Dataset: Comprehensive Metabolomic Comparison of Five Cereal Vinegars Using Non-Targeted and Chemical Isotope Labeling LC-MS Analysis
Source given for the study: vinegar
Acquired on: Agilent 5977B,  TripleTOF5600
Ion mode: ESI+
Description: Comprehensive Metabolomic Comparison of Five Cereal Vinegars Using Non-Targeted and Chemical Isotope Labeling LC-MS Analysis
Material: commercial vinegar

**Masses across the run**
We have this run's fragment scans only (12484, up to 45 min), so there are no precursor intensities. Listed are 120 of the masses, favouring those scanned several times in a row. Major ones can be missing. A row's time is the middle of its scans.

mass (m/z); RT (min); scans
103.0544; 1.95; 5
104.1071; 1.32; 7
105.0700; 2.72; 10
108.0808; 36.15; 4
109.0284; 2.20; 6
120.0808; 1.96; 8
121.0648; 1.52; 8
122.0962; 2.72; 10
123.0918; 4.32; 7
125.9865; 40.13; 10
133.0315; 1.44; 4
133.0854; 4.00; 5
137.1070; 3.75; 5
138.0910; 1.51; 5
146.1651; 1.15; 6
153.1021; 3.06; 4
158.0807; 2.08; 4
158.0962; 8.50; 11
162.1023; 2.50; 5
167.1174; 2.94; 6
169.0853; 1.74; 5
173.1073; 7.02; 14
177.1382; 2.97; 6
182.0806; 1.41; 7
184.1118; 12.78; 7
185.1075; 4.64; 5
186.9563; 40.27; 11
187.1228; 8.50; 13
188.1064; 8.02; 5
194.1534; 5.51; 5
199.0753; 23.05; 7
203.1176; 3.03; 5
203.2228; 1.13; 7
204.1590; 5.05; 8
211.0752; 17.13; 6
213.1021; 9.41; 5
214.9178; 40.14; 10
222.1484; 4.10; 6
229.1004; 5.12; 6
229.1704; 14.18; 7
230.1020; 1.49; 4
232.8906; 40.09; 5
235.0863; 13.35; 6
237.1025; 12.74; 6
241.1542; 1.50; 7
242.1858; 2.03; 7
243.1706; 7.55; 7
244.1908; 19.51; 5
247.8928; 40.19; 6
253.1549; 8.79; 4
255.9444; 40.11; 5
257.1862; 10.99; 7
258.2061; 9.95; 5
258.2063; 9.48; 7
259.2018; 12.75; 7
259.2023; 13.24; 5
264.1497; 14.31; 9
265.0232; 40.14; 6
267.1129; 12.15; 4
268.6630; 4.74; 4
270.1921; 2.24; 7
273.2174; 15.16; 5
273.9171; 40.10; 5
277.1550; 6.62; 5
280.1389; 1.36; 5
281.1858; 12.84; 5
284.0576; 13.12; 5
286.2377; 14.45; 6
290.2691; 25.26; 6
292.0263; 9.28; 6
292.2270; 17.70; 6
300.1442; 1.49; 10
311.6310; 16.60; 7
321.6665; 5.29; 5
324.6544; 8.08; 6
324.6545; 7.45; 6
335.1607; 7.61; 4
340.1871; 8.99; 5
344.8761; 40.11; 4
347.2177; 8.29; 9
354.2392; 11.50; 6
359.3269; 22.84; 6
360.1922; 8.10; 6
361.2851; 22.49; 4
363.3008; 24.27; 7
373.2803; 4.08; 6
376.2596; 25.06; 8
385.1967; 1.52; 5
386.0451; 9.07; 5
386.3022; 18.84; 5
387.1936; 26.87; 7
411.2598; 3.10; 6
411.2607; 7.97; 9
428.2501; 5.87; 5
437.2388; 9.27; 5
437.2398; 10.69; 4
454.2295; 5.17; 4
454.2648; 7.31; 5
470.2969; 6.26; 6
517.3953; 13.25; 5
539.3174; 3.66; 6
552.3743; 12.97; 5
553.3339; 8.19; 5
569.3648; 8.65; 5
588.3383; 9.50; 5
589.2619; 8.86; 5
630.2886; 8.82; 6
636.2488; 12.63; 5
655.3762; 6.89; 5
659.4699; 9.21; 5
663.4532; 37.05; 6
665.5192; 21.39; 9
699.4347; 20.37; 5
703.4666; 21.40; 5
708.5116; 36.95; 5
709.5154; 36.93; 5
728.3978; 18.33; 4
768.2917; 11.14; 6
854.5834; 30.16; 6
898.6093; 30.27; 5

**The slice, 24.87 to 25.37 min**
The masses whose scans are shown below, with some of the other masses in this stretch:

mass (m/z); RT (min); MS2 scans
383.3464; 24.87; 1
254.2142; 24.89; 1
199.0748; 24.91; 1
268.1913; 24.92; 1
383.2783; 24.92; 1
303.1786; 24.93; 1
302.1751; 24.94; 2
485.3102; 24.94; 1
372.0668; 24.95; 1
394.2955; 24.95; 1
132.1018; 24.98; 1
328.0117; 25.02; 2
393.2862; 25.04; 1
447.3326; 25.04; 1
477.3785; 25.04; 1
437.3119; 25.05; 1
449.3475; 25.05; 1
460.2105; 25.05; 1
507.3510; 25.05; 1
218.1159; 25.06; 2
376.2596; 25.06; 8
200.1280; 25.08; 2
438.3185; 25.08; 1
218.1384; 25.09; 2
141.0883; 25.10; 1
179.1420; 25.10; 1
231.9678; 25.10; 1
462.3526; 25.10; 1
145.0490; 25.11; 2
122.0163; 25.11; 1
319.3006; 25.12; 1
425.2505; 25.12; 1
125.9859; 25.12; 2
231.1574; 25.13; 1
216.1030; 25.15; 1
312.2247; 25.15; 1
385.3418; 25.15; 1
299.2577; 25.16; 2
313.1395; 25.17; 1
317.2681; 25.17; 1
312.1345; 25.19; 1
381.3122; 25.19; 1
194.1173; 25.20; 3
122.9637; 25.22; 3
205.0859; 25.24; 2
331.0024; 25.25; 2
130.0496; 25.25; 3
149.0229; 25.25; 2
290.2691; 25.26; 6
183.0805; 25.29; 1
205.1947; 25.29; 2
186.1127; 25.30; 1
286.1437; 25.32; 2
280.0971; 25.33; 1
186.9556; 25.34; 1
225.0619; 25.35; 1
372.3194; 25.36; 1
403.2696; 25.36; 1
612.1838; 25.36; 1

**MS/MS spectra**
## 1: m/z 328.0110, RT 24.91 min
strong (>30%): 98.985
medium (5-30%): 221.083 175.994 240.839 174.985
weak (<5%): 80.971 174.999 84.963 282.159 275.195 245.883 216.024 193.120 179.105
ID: Ion formula probably C9H19Cl3O4P+. The selected precursor is its M+1 isotope peak.

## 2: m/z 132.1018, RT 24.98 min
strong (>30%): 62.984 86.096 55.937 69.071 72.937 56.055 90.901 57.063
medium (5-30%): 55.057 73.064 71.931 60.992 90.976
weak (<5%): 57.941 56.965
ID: The ion is C6H14NO2+. Some main peaks are unassigned, so the spectrum may be mixed.

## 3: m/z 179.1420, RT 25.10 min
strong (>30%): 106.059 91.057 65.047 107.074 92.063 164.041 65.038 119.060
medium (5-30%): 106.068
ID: Ion formula probably C12H19O+.

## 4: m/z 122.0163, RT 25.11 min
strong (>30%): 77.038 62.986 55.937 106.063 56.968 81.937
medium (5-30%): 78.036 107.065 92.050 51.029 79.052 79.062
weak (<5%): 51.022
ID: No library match. No confident formula.

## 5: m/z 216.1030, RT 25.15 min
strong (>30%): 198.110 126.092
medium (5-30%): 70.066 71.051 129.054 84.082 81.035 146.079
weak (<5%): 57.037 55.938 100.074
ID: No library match. No confident formula. Low-mass fragments fit 84.082 C5H10N+, 70.066 C4H8N+. Possible markers: 70.066 (proline immonium).

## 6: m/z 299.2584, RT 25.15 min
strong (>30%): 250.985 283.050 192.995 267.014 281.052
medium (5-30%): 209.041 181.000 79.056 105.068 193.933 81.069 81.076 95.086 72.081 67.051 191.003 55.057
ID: Ion formula probably C18H35O3+. Some main peaks are unassigned, so the spectrum may be mixed.

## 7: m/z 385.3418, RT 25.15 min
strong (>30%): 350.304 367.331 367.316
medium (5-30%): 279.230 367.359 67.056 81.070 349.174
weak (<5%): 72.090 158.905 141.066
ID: Likely formula C22H44N2O3 ([M+H]+, ion C22H45N2O3+).

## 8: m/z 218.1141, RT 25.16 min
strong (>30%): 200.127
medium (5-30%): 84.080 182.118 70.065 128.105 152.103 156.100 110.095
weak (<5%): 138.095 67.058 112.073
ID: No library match. No confident formula. Low-mass fragments fit 84.080 C5H10N+, 70.065 C4H8N+. Possible markers: 84.080 (lysine or pipecolate immonium).

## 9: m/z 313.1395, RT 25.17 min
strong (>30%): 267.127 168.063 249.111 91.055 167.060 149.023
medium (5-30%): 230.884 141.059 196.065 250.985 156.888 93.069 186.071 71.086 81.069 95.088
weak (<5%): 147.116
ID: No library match. No confident formula. Low-mass fragments fit 91.055 C7H7+, 71.086 C5H11+. Possible markers: 91.055 (benzyl or tropylium).

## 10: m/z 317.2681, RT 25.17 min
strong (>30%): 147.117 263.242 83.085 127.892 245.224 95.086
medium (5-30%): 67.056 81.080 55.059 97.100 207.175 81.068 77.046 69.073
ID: Likely formula C18H36O4 ([M+H]+, ion C18H37O4+).

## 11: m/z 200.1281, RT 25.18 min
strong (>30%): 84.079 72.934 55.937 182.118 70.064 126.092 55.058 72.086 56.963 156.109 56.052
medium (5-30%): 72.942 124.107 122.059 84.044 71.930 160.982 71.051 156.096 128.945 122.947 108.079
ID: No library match. No confident formula. Mass differences fit H2O to 182.118. Low-mass fragments fit 84.044 C4H6NO+, 70.064 C4H8N+. Possible markers: 84.044 (glutamate or glutamine fragment), 70.064 (proline immonium).

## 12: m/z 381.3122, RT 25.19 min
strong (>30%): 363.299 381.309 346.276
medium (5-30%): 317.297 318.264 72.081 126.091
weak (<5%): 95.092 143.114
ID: The ion is C22H41N2O3+.
Structure candidates for C22H40N2O3 [M+H]+, most likely first:
CCCCCC(O)C=CC1CCC(=O)C1CCCCC(=O)NCCCCN (in silico) 0.13
CCCCCC1(O)C(C)=C(C)C(=O)C1CCCCCC(=O)NCCCCN (in silico) 0.05
something else 0.82

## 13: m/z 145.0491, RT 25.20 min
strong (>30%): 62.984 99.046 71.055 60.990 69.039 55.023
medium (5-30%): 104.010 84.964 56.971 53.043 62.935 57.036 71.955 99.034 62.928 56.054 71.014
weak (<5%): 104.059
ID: The ion is C6H9O4+. Some main peaks are unassigned, so the spectrum may be mixed.

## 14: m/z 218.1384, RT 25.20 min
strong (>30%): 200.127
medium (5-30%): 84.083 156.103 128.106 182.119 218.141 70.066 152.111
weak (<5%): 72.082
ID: Ion formula probably C10H20NO4+. Another ion of the same compound would help confirm this.

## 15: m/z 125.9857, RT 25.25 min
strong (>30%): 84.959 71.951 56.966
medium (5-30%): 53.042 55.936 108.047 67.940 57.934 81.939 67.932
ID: Reads as inorganic or metal-containing ion.

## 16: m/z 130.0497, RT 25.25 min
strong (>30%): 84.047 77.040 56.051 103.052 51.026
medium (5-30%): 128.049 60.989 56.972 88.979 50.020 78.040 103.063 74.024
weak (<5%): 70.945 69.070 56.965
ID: The ion is C5H8NO3+.

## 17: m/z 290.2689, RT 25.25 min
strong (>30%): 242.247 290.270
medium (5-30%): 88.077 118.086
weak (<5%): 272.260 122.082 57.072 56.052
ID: Likely formula C16H35NO3 ([M+H]+, ion C16H36NO3+). Likely class: Organonitrogen compounds.
Structure candidates for C16H35NO3 [M+H]+, most likely first:
N,N-bis(2-hydroxyethyl)dodecan-1-amine oxide, CCCCCCCCCCCC[N+]([O-])(CCO)CCO 0.46
something else 0.54

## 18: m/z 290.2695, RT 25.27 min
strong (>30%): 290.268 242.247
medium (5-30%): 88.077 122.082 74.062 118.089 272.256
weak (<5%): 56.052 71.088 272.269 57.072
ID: Likely formula C16H35NO3 ([M+H]+, ion C16H36NO3+). This scan alone may not settle the call.
Structure candidates for C16H35NO3 [M+H]+, most likely first:
N,N-bis(2-hydroxyethyl)dodecan-1-amine oxide, CCCCCCCCCCCC[N+]([O-])(CCO)CCO 0.42
something else 0.58

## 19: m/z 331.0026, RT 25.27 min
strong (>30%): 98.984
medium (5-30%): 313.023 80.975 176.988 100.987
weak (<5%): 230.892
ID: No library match. Formula candidates: C6H13NaO12P+ 0.55. Top candidate: [M+Na]+ of C6H13O12P.

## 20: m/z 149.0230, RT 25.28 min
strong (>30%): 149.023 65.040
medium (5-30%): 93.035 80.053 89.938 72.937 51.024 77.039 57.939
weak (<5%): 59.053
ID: The ion is C8H5O3+. May be an in-source fragment. Some main peaks are unassigned, so the spectrum may be mixed.

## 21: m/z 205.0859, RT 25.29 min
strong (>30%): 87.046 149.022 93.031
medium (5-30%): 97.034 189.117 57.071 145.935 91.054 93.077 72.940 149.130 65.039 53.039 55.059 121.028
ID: The ion is C12H13O3+. Some main peaks are unassigned, so the spectrum may be mixed.

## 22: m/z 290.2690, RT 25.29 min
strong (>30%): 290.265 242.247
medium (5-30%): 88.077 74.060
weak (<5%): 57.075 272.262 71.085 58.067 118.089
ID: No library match. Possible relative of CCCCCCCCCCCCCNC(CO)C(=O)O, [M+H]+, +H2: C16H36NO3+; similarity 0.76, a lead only. Formula candidates: C16H36NO3+ 0.87. Top candidate: [M+H]+ of C16H35NO3. Low-mass fragments fit 88.077 C4H10NO+, 74.060 C3H8NO+.

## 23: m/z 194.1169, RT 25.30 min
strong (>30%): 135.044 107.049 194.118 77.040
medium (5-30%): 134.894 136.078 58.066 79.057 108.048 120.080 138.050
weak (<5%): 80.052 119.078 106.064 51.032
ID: Ion formula probably C11H16NO2+. This spectrum alone may not be enough to confirm it.

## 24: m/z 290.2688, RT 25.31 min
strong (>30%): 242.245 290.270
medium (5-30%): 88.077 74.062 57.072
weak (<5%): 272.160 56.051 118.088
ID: The ion is C16H36NO3+. This scan alone may not settle the call.

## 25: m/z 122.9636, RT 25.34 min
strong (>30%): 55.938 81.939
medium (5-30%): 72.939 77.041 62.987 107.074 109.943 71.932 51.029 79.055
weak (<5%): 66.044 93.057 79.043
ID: Reads as inorganic or metal-containing ion.

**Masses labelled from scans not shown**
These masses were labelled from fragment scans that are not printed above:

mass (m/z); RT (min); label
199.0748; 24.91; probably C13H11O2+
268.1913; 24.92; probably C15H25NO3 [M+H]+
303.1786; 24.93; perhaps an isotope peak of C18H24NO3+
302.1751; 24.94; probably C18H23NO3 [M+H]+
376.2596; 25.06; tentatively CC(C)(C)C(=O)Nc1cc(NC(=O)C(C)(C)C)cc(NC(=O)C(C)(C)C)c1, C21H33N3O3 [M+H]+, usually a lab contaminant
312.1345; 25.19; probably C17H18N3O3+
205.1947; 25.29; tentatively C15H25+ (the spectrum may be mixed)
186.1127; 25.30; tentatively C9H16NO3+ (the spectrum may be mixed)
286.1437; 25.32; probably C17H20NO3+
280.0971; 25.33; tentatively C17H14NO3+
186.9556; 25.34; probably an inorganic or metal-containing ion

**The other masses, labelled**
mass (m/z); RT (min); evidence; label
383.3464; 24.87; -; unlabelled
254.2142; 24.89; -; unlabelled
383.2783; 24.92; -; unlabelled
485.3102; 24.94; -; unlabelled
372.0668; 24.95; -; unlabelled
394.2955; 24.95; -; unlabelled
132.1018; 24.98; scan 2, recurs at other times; probably C6H14NO2+ (the spectrum may be mixed) (perhaps background, or a peak's tail)
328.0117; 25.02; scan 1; perhaps an isotope peak of C9H19Cl3O4P+
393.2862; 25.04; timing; probably [M+NH4]+ of the molecule that gives 376.2596 (C21H33N3O3), usually a lab contaminant
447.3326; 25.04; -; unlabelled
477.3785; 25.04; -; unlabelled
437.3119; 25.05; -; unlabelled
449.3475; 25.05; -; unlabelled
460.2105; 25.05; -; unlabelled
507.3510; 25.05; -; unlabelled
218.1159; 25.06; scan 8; unlabelled
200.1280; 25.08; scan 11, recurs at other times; unlabelled (perhaps background, or a peak's tail)
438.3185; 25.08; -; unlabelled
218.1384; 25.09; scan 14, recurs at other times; tentatively C10H20NO4+ (perhaps background, or a peak's tail)
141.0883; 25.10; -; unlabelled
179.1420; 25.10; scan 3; tentatively C12H19O+
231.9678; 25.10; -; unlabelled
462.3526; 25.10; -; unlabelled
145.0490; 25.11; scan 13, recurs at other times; probably C6H9O4+ (the spectrum may be mixed) (perhaps background, or a peak's tail)
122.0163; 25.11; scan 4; unlabelled
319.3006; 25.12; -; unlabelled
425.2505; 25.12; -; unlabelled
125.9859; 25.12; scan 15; probably an inorganic or metal-containing ion
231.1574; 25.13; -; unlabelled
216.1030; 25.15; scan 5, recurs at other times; unlabelled (perhaps background, or a peak's tail)
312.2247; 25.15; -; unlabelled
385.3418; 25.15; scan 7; probably C22H44N2O3 [M+H]+
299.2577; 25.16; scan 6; tentatively C18H35O3+ (the spectrum may be mixed)
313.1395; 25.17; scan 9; unlabelled
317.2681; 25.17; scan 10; probably C18H36O4 [M+H]+
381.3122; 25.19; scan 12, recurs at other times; C22H41N2O3+ (perhaps background, or a peak's tail)
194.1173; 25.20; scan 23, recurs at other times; tentatively C11H16NO2+ (perhaps background, or a peak's tail)
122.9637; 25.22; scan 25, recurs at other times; probably an inorganic or metal-containing ion (perhaps background, or a peak's tail)
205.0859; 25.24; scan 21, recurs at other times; probably C12H13O3+ (the spectrum may be mixed) (perhaps background, or a peak's tail)
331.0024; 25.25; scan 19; unlabelled
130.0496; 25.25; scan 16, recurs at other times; probably C5H8NO3+ (perhaps background, or a peak's tail)
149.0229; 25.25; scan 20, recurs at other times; probably C8H5O3+ (the spectrum may be mixed) (perhaps background, or a peak's tail)
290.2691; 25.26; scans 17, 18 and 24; probably C16H35NO3 [M+H]+
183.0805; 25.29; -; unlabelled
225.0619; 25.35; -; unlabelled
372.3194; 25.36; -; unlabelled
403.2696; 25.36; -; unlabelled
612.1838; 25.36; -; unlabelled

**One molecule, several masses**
- At 25.06 min, 2 masses probably come from one molecule, tentatively CC(C)(C)C(=O)Nc1cc(NC(=O)C(C)(C)C)cc(NC(=O)C(C)(C)C)c1 (C21H33N3O3), usually a lab contaminant: 376.2596 [M+H]+ and 393.2862 [M+NH4]+.